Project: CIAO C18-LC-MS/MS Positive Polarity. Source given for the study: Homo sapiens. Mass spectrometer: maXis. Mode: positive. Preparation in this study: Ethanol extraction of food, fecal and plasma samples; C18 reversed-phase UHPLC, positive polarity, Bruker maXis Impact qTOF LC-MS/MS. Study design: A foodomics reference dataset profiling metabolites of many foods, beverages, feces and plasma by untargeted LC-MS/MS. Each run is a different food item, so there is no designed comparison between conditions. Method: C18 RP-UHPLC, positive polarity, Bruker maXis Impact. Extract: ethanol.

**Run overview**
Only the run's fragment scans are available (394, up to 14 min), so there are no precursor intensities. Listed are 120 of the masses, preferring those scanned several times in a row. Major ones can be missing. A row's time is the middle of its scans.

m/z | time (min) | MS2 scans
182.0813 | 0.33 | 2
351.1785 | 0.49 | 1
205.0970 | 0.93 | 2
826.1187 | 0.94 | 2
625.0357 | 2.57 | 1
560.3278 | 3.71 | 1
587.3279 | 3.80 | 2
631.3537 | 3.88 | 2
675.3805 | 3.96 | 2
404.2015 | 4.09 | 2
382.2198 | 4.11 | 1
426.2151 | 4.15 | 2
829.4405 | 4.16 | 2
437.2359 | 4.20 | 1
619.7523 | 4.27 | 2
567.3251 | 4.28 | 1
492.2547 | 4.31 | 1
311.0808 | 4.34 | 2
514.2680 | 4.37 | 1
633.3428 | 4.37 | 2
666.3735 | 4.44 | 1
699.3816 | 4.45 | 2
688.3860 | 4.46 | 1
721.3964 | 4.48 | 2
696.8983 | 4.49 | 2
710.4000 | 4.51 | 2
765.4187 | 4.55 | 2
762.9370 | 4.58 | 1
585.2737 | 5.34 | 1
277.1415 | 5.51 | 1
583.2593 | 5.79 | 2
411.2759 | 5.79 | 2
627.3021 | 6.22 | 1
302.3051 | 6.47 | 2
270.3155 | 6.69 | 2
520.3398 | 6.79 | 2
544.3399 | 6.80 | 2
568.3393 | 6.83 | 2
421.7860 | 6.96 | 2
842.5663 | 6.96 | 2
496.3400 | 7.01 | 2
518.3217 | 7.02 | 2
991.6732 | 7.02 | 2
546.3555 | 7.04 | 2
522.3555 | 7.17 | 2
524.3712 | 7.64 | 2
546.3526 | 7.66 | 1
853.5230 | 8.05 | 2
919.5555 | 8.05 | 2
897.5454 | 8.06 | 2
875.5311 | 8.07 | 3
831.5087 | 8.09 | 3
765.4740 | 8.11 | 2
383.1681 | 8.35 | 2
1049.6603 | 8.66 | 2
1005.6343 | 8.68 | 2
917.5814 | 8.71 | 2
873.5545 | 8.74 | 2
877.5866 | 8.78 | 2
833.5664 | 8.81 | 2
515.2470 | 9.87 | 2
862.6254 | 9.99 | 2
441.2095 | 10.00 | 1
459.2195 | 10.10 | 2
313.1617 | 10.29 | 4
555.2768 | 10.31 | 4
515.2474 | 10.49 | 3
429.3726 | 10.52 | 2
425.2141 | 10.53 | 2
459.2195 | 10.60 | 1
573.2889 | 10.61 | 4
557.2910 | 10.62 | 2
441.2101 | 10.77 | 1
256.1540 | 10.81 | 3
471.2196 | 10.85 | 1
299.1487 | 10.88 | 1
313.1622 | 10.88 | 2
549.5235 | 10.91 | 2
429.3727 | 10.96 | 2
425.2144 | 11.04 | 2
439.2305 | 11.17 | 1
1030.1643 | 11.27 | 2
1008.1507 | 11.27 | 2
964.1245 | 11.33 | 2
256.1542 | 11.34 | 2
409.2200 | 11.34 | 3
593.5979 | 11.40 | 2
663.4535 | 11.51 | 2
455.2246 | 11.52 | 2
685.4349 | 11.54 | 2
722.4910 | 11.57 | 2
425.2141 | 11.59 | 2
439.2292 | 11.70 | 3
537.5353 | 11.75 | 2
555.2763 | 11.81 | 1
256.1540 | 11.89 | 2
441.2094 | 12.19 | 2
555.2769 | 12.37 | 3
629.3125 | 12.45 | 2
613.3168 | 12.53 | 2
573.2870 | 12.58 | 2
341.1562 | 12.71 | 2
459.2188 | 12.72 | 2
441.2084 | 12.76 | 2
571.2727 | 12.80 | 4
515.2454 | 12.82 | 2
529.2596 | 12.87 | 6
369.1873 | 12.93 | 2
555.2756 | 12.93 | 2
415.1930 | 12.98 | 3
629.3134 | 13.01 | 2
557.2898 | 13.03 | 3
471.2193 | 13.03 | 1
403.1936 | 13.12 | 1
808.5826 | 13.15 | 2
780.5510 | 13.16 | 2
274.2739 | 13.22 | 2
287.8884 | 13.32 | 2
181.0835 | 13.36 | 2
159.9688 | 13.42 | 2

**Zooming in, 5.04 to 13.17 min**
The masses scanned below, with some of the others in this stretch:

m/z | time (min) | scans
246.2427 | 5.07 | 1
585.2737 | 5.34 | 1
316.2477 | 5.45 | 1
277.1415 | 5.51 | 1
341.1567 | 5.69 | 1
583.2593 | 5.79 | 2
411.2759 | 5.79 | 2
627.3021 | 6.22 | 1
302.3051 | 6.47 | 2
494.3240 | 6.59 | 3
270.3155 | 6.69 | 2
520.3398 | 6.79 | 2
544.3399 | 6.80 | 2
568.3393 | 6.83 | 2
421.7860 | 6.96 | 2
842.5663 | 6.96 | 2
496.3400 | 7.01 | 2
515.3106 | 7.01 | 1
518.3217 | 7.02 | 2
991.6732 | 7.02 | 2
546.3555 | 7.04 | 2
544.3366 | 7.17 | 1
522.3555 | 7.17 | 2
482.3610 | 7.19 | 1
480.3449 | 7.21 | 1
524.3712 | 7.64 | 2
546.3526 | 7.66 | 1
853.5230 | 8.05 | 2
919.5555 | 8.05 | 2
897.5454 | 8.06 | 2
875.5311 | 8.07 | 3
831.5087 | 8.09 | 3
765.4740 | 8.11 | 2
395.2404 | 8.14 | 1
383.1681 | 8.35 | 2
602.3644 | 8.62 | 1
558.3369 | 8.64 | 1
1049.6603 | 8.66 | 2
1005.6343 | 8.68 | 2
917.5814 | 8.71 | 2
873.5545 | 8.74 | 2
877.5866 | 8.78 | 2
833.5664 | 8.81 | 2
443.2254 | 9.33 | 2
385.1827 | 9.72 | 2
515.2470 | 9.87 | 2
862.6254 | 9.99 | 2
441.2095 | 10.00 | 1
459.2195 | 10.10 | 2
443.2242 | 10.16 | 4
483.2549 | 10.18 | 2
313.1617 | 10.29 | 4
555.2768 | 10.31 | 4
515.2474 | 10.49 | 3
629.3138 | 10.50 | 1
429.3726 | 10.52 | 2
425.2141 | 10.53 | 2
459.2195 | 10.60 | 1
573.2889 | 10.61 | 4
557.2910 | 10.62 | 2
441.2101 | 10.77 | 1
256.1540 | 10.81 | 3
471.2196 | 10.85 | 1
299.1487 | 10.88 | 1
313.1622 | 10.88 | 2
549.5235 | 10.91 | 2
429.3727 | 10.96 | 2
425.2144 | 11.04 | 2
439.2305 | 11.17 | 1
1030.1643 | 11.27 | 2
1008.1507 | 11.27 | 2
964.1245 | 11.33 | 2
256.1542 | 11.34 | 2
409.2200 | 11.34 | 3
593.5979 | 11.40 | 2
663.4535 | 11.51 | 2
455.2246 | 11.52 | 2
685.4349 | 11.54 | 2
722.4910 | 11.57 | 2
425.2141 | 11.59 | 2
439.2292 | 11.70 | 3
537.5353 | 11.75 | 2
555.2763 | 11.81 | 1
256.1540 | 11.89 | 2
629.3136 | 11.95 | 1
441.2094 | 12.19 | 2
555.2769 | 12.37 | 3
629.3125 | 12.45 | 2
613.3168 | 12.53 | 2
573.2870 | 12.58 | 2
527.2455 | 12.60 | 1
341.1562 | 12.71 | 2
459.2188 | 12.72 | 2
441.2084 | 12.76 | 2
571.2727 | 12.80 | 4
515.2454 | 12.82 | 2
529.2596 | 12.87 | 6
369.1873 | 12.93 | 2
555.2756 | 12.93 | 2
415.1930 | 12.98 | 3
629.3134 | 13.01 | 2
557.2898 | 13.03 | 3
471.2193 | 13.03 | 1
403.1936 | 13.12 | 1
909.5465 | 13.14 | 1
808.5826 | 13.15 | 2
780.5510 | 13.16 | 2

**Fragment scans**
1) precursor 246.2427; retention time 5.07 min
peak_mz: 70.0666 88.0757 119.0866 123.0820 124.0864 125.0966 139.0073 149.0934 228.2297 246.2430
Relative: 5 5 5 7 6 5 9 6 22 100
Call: Best ion formula, uncertain: C14H32NO2+.

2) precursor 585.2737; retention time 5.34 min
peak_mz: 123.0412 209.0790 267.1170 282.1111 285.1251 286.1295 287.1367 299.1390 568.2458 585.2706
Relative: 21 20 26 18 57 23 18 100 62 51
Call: No confident formula. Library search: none.

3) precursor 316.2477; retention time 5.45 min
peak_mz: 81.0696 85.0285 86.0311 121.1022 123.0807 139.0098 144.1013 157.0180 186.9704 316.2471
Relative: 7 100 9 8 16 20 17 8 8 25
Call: The ion is C17H34NO4+. This scan alone may not settle the call. Confidence 0.98.
Annotated peaks: 316.2471 C17H34NO4+ precursor | 144.1013 C7H14NO2+ | 121.1022 C9H13+ | 85.0285 C4H5O2+ | 81.0696 C6H9+

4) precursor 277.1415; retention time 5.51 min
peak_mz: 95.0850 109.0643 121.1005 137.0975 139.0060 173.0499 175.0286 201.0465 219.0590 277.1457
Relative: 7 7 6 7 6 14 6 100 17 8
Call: Best ion formula, uncertain: C14H22NaO4+. Another ion of the same compound would help confirm this. Some main peaks are unassigned, so the spectrum may be mixed.

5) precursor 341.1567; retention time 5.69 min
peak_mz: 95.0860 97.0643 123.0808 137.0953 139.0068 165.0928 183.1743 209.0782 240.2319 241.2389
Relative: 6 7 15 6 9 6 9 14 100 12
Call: Best ion formula, uncertain: C15H26NaO7+. This spectrum alone may not be enough to confirm it. Some main peaks are unassigned, so the spectrum may be mixed.

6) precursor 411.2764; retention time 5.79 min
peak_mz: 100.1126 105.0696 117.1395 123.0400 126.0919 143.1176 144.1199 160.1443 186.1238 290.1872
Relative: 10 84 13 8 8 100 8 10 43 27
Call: [M+H]+ of C24H34N4O2, probably CC(NC(=O)NCCCCCCNC(=O)NC(C)c1ccccc1)c1ccccc1. Confidence 0.77. Class: Benzene and substituted derivatives.
Annotated peaks: 290.1872 C16H24N3O2+ (piece *C(=O)NCCCCCCNC(=O)NC(C)c1ccccc1) | 186.1238 C8H16N3O2+ | 160.1443 C7H18N3O+ | 143.1176 C7H15N2O+ | 126.0919 C7H12NO+ | 117.1395 C6H17N2+ | 105.0696 C8H9+ (piece *C(C)c1ccccc1) | 100.1126 C6H14N+
Structure candidates for C24H34N4O2 [M+H]+, most likely first: CC(NC(=O)NCCCCCCNC(=O)NC(C)c1ccccc1)c1ccccc1 77% | other 23%

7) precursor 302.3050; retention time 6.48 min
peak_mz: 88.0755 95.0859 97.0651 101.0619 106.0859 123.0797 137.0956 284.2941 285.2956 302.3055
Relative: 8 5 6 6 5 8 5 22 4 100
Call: The ion is C18H40NO2+.

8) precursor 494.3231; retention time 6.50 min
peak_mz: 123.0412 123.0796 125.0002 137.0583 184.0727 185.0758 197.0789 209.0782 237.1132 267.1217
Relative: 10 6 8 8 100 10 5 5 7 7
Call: Best ion formula, uncertain: C24H49NO7P+. Confidence 0.52. Class: Glycerophospholipids.
Annotated peaks: 184.0727 C5H15NO4P+ | 125.0002 C2H6O4P+

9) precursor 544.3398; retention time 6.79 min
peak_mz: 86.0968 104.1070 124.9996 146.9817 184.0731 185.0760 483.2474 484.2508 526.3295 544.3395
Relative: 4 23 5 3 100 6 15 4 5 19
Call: Probably LPC 20:4, C28H50NO7P, as [M+H]+. Confidence 0.88.
Annotated peaks: 544.3395 C28H51NO7P+ precursor | 526.3295 C28H49NO6P+ (H2O lost) | 184.0731 C5H15NO4P+ | 124.9996 C2H6O4P+ | 104.1070 C5H14NO+ | 86.0968 C5H12N+

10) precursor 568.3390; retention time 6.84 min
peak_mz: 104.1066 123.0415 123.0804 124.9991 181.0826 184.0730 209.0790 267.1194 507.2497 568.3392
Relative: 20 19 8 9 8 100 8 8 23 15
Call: Level 3: LPC 22:6 | C30H50NO7P | [M+H]+.
Annotated peaks: 568.3392 C30H51NO7P+ precursor | 184.0730 C5H15NO4P+ | 124.9991 C2H6O4P+ | 104.1066 C5H14NO+

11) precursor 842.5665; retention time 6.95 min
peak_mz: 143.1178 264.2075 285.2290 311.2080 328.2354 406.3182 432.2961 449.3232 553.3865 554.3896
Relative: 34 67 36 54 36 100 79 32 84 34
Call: By mass alone: 143.1178 C7H15N2O+. No confident formula. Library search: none.

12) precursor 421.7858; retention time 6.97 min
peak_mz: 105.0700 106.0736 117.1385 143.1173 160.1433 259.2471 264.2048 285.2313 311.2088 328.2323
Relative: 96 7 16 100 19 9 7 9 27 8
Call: By mass alone: 117.1385 C6H17N2+, 105.0700 C8H9+. No confident formula. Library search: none.

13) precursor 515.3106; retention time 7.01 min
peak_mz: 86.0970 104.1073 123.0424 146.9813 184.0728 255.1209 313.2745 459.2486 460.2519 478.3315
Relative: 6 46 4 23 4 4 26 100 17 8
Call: Neutral losses: C4H8 to 459.2486. By mass alone: 104.1073 C5H14NO+. Possible markers: 104.1073 (choline). No confident formula. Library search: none.

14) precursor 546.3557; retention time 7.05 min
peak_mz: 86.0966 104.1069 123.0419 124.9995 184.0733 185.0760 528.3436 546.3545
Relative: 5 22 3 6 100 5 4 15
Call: Probably LPC 20:3, C28H52NO7P, as [M+H]+. Confidence 0.71.
Annotated peaks: 546.3545 C28H53NO7P+ precursor | 528.3436 C28H51NO6P+ (H2O lost) | 184.0733 C5H15NO4P+ | 124.9995 C2H6O4P+ | 104.1069 C5H14NO+ | 86.0966 C5H12N+

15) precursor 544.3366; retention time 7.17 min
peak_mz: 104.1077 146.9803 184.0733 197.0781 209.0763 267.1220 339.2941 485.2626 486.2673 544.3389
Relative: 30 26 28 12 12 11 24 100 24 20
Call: Probably LPC 18:1, C26H52NO7P, as [M+Na]+. Confidence 0.84.
Annotated peaks: 544.3389 C26H52NNaO7P+ precursor | 485.2626 C23H43NaO7P+ (C3H9N lost) | 104.1077 C5H14NO+

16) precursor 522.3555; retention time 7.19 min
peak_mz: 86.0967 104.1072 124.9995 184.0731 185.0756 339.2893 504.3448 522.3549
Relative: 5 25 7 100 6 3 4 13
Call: Comes out with scan 15, and together they fit one molecule, C26H52NO7P, as [M+Na]+ there and [M+H]+ here. Fragments are those of a lysophosphatidylcholine. Mass fits LPC 18:1, C26H52NO7P, as [M+H]+.
Annotated peaks: 522.3549 C26H53NO7P+ precursor | 184.0731 C5H15NO4P+ | 124.9995 C2H6O4P+ | 104.1072 C5H14NO+ | 86.0967 C5H12N+

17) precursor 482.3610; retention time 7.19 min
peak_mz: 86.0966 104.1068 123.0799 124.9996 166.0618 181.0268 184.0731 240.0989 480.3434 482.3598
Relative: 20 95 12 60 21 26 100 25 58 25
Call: Probably LPC O-16:0, C24H52NO6P, as [M+H]+. Confidence 0.72.
Annotated peaks: 482.3598 C24H53NO6P+ precursor | 240.0989 C8H19NO5P+ | 184.0731 C5H15NO4P+ | 181.0268 C5H10O5P+ | 166.0618 C9H10O3+• | 124.9996 C2H6O4P+ | 104.1068 C5H14NO+ | 86.0966 C5H12N+

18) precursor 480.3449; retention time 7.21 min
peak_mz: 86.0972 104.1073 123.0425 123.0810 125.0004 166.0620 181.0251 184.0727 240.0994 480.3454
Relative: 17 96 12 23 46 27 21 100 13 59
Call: C24H51NO6P+; most likely C24H50NO6P as [M+H]+. No structure assigned. Confidence 0.91. Class: Glycerophospholipids.
Annotated peaks: 480.3454 C24H51NO6P+ precursor | 240.0994 C8H19NO5P+ | 184.0727 C5H15NO4P+ | 181.0251 C5H10O5P+ | 166.0620 C5H13NO3P+ | 125.0004 C2H6O4P+ | 104.1073 C5H14NO+ | 86.0972 C5H12N+

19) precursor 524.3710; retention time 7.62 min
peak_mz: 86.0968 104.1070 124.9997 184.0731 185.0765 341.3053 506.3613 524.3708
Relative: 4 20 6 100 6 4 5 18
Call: Lipid: LPC 18:0 (C26H54NO7P, [M+H]+).
Annotated peaks: 524.3708 C26H55NO7P+ precursor | 506.3613 C26H53NO6P+ (H2O lost) | 184.0731 C5H15NO4P+ | 124.9997 C2H6O4P+ | 104.1070 C5H14NO+

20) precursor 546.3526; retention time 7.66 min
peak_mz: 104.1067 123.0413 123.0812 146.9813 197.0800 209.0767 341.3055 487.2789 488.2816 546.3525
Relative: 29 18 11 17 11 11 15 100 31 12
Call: Appears at about the same time as scan 19, and together they fit one molecule, C26H54NO7P, as [M+H]+ there and [M+Na]+ here. Probably LPC 18:0, C26H54NO7P, as [M+Na]+. Confidence 0.83.
Annotated peaks: 546.3525 C26H54NNaO7P+ precursor | 487.2789 C23H45NaO7P+ (C3H9N lost) | 341.3055 C21H41O3+ | 146.9813 C2H5NaO4P+ | 104.1067 C5H14NO+

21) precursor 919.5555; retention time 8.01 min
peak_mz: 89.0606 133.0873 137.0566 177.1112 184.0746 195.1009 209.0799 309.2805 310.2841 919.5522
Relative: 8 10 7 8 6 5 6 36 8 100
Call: No confident formula. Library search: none.

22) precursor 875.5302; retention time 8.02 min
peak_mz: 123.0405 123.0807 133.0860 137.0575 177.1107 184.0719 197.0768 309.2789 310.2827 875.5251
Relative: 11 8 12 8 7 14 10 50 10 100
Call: By mass alone: 133.0860 C6H13O3+. Possible markers: 133.0860 (polyethylene glycol unit). No confident formula. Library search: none.

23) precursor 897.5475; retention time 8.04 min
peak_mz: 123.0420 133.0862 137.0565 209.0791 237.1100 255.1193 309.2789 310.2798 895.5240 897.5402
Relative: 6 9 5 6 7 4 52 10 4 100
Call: By mass alone: 133.0862 C6H13O3+. Possible markers: 133.0862 (polyethylene glycol unit). No confident formula. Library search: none.

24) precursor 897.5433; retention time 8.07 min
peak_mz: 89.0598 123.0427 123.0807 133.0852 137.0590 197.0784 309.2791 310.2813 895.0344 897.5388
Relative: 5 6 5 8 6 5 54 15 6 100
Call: By mass alone: 89.0598 C4H9O2+. No confident formula. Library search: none.

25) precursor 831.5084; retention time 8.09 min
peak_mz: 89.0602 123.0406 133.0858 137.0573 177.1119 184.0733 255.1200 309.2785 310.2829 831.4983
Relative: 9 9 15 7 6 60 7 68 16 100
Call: By mass alone: 133.0858 C6H13O3+, 89.0602 C4H9O2+. Possible markers: 133.0858 (polyethylene glycol unit). No confident formula. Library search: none.

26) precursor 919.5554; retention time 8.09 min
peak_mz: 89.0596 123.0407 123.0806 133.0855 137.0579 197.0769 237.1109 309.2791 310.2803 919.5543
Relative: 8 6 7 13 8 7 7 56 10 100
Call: By mass alone: 133.0855 C6H13O3+, 89.0596 C4H9O2+. Possible markers: 133.0855 (polyethylene glycol unit). No confident formula. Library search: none.

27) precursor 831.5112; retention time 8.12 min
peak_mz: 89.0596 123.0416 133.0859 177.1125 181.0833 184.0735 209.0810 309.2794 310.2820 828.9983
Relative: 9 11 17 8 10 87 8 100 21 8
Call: By mass alone: 133.0859 C6H13O3+, 89.0596 C4H9O2+. Possible markers: 133.0859 (polyethylene glycol unit). No confident formula. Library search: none.

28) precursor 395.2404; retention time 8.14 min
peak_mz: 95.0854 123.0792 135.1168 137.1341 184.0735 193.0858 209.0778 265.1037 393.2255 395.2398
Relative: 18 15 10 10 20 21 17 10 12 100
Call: By mass alone: 135.1168 C10H15+, 95.0854 C7H11+. No confident formula. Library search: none.

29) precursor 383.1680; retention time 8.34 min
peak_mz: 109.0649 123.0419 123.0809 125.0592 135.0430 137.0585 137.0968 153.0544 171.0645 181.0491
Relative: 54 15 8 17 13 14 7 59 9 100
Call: By mass alone: 153.0544 C8H9O3+, 109.0649 C7H9O+. No confident formula. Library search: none.

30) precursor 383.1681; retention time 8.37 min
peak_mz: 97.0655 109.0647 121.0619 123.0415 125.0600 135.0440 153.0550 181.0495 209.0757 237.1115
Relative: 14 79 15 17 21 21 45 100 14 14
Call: By mass alone: 153.0550 C8H9O3+, 125.0600 C7H9O2+, 109.0647 C7H9O+. No confident formula. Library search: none.

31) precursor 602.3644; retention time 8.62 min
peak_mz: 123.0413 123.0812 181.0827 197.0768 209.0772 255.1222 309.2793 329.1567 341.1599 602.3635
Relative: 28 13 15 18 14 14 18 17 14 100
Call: No confident formula. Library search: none.

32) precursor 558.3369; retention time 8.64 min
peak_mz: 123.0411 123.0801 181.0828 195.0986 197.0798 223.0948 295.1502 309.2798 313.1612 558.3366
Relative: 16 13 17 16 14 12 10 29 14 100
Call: No confident formula. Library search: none.

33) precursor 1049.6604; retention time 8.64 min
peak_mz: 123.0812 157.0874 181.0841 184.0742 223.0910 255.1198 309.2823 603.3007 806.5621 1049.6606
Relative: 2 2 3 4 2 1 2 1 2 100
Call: No confident formula. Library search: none.

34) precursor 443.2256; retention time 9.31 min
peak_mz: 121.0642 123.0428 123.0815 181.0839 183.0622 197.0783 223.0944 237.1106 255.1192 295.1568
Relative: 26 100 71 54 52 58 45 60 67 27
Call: C20H36NaO9+; most likely C20H36O9 as [M+Na]+. No structure assigned. Confidence 0.71.
Annotated peaks: 223.0944 C10H16NaO4+ | 121.0642 C8H9O+

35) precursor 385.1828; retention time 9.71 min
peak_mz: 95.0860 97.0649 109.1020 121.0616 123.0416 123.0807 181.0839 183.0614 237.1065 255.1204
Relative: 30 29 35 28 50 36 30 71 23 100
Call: By mass alone: 97.0649 C6H9O+, 95.0860 C7H11+. No confident formula. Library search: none.

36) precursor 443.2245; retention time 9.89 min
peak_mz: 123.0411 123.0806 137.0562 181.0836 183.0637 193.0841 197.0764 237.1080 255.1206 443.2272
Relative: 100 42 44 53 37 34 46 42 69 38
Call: Best ion formula, uncertain: C20H36NaO9+. This scan alone may not settle the call. Confidence 0.72.

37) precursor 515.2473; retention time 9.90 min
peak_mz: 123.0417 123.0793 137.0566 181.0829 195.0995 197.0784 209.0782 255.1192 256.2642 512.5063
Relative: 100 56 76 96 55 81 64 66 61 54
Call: Best ion formula, uncertain: C21H35N6O9+. This spectrum alone may not be enough to confirm it. Confidence 0.57.

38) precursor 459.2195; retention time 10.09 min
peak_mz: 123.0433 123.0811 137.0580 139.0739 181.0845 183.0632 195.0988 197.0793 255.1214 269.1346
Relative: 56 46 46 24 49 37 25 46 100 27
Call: Best ion formula, uncertain: C20H36NaO10+. Another ion of the same compound would help confirm this. Confidence 0.77.
Annotated peaks: 139.0739 C6H12NaO2+

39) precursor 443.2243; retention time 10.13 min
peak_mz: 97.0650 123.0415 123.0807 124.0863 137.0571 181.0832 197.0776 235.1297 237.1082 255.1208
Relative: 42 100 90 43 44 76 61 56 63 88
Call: Best ion formula, uncertain: C20H36NaO9+. This scan alone may not settle the call. Confidence 0.69.
Annotated peaks: 235.1297 C12H20NaO3+ | 97.0650 C6H9O+

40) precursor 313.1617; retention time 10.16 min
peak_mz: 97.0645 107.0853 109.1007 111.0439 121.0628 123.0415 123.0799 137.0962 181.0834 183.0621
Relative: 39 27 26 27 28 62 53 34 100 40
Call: By mass alone: 137.0962 C9H13O+, 111.0439 C6H7O2+, 107.0853 C8H11+, 97.0645 C6H9O+. No confident formula. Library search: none.

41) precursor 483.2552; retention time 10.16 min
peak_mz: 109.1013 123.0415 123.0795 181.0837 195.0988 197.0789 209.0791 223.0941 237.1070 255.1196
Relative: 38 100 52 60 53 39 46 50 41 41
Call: By mass alone: 109.1013 C8H13+. No confident formula. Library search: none.

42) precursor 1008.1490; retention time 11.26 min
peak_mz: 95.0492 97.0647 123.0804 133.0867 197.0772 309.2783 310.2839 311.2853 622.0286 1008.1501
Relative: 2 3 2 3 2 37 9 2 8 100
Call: By mass alone: 97.0647 C6H9O+, 95.0492 C6H7O+. No confident formula. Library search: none.

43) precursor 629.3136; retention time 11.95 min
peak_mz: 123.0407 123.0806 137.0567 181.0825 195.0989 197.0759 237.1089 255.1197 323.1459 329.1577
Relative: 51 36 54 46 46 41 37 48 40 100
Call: No confident formula. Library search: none.

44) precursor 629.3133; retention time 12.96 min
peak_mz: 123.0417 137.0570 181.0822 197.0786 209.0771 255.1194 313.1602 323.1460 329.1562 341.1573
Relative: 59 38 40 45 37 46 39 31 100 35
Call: The ion is best explained as C23H49F3N4O10P+.

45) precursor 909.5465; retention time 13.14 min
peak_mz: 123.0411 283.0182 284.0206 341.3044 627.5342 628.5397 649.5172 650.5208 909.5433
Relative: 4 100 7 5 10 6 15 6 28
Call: A weak lead: PI 38:4, C47H83O13P, [M+Na]+. Confidence 0.52.
Annotated peaks: 909.5433 C47H83NaO13P+ precursor | 341.3044 C21H41O3+ | 283.0182 C6H13NaO9P+

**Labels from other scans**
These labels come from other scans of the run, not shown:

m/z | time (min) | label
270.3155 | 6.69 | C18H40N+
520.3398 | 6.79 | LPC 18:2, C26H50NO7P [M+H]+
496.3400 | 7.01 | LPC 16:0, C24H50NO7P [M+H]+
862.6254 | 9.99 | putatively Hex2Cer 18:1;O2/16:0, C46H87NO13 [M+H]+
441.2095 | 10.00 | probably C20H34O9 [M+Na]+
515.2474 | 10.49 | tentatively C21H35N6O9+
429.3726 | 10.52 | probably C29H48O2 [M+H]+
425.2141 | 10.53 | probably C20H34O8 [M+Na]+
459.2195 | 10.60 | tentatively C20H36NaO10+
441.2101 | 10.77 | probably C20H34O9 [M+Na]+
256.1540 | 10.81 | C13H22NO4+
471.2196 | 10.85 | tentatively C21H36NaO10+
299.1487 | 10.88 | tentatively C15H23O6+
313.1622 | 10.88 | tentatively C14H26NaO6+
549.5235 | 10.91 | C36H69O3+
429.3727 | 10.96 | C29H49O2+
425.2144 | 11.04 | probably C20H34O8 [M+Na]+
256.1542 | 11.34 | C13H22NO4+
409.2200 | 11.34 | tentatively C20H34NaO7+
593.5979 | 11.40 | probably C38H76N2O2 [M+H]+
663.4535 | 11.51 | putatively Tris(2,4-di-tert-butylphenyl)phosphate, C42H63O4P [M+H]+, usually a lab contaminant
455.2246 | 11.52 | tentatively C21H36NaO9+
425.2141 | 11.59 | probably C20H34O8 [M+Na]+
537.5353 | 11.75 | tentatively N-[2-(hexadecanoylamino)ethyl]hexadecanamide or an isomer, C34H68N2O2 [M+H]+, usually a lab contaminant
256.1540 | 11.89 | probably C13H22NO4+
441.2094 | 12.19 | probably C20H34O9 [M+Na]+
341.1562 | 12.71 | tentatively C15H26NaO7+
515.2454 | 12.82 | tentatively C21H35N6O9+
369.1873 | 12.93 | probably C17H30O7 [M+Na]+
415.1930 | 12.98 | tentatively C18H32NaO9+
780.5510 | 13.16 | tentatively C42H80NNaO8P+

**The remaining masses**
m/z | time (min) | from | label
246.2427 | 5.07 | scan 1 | tentatively C14H32NO2+
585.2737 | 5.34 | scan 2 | not assigned
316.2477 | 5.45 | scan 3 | probably C17H34NO4+
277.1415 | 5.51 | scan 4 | tentatively C14H22NaO4+ (the spectrum may be mixed)
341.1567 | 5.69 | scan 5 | tentatively C15H26NaO7+ (the spectrum may be mixed)
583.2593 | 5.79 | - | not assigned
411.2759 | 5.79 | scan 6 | likely CC(NC(=O)NCCCCCCNC(=O)NC(C)c1ccccc1)c1ccccc1, C24H34N4O2 [M+H]+
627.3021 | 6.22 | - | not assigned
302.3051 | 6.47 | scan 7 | probably C18H40NO2+
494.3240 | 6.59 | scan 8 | tentatively C24H49NO7P+
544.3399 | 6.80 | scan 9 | likely LPC 20:4, C28H50NO7P [M+H]+
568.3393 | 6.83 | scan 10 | LPC 22:6, C30H50NO7P [M+H]+
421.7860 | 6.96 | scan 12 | not assigned
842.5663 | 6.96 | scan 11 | not assigned
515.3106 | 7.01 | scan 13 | not assigned
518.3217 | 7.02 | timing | probably [M+Na]+ of the molecule that gives 496.3400 (LPC 16:0)
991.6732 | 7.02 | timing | probably [2M+H]+ of the molecule that gives 496.3400 (LPC 16:0)
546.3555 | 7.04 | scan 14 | likely LPC 20:3, C28H52NO7P [M+H]+
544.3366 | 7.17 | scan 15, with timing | probably [M+Na]+ of the molecule that gives 522.3555 (LPC 18:1)
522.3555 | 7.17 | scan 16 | LPC 18:1, C26H52NO7P [M+H]+
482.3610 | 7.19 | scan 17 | likely LPC O-16:0, C24H52NO6P [M+H]+
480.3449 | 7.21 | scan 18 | probably C24H50NO6P [M+H]+
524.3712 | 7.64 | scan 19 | LPC 18:0, C26H54NO7P [M+H]+
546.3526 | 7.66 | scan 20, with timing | probably [M+Na]+ of the molecule that gives 524.3712 (LPC 18:0)
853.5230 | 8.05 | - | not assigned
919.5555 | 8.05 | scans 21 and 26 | not assigned
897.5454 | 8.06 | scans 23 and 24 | not assigned
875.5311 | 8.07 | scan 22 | not assigned
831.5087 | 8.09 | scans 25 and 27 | not assigned
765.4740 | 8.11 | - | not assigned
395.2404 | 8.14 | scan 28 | not assigned
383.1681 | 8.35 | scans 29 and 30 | not assigned
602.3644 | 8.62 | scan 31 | not assigned
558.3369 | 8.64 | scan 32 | not assigned
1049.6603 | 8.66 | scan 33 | not assigned
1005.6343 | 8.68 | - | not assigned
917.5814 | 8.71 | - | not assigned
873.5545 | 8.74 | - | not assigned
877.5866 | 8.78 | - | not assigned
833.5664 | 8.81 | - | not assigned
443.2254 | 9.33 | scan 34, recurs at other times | probably C20H36O9 [M+Na]+ (perhaps background, or a peak's tail)
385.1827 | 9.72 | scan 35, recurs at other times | not assigned (perhaps background, or a peak's tail)
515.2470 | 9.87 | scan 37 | tentatively C21H35N6O9+
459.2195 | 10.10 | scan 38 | tentatively C20H36NaO10+
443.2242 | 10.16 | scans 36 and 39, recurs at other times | tentatively C20H36NaO9+ (perhaps background, or a peak's tail)
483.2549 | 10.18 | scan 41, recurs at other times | not assigned (perhaps background, or a peak's tail)
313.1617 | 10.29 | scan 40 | not assigned
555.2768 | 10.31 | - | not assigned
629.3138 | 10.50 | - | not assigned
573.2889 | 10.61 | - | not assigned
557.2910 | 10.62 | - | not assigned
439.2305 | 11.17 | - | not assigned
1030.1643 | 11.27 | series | probably a PEG-type polymer or detergent, in a series 44.026 Da apart in neutral mass
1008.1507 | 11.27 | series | probably a PEG-type polymer or detergent, in a series 44.026 Da apart in neutral mass
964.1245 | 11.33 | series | probably a PEG-type polymer or detergent, in a series 44.026 Da apart in neutral mass
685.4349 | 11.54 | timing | probably [M+Na]+ of the molecule that gives 663.4535 (putatively Tris(2,4-di-tert-butylphenyl)phosphate), usually a lab contaminant
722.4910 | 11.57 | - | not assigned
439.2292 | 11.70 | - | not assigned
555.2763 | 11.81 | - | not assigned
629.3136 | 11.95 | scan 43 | not assigned
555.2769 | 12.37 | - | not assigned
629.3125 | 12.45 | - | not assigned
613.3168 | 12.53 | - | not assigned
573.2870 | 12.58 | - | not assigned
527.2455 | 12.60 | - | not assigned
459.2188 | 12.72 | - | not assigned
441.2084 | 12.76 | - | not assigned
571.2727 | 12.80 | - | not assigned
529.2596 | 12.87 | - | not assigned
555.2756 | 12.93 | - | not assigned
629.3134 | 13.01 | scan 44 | C23H49F3N4O10P+
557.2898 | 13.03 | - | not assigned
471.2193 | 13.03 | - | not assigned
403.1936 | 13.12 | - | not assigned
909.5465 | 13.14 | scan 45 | tentatively PI 38:4, C47H83O13P [M+Na]+
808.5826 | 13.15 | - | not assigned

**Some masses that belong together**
- At 7.01 min, 3 masses probably come from one molecule, LPC 16:0 (C24H50NO7P): 496.3400 [M+H]+, 518.3217 [M+Na]+ and 991.6732 [2M+H]+.
- At 7.17 min, 2 masses probably come from one molecule, LPC 18:1 (C26H52NO7P): 522.3555 [M+H]+ and 544.3366 [M+Na]+.
- At 7.64 min, 2 masses probably come from one molecule, LPC 18:0 (C26H54NO7P): 524.3712 [M+H]+ and 546.3526 [M+Na]+.
- At 11.51 min, 2 masses probably come from one molecule, putatively Tris(2,4-di-tert-butylphenyl)phosphate (C42H63O4P), usually a lab contaminant: 663.4535 [M+H]+ and 685.4349 [M+Na]+.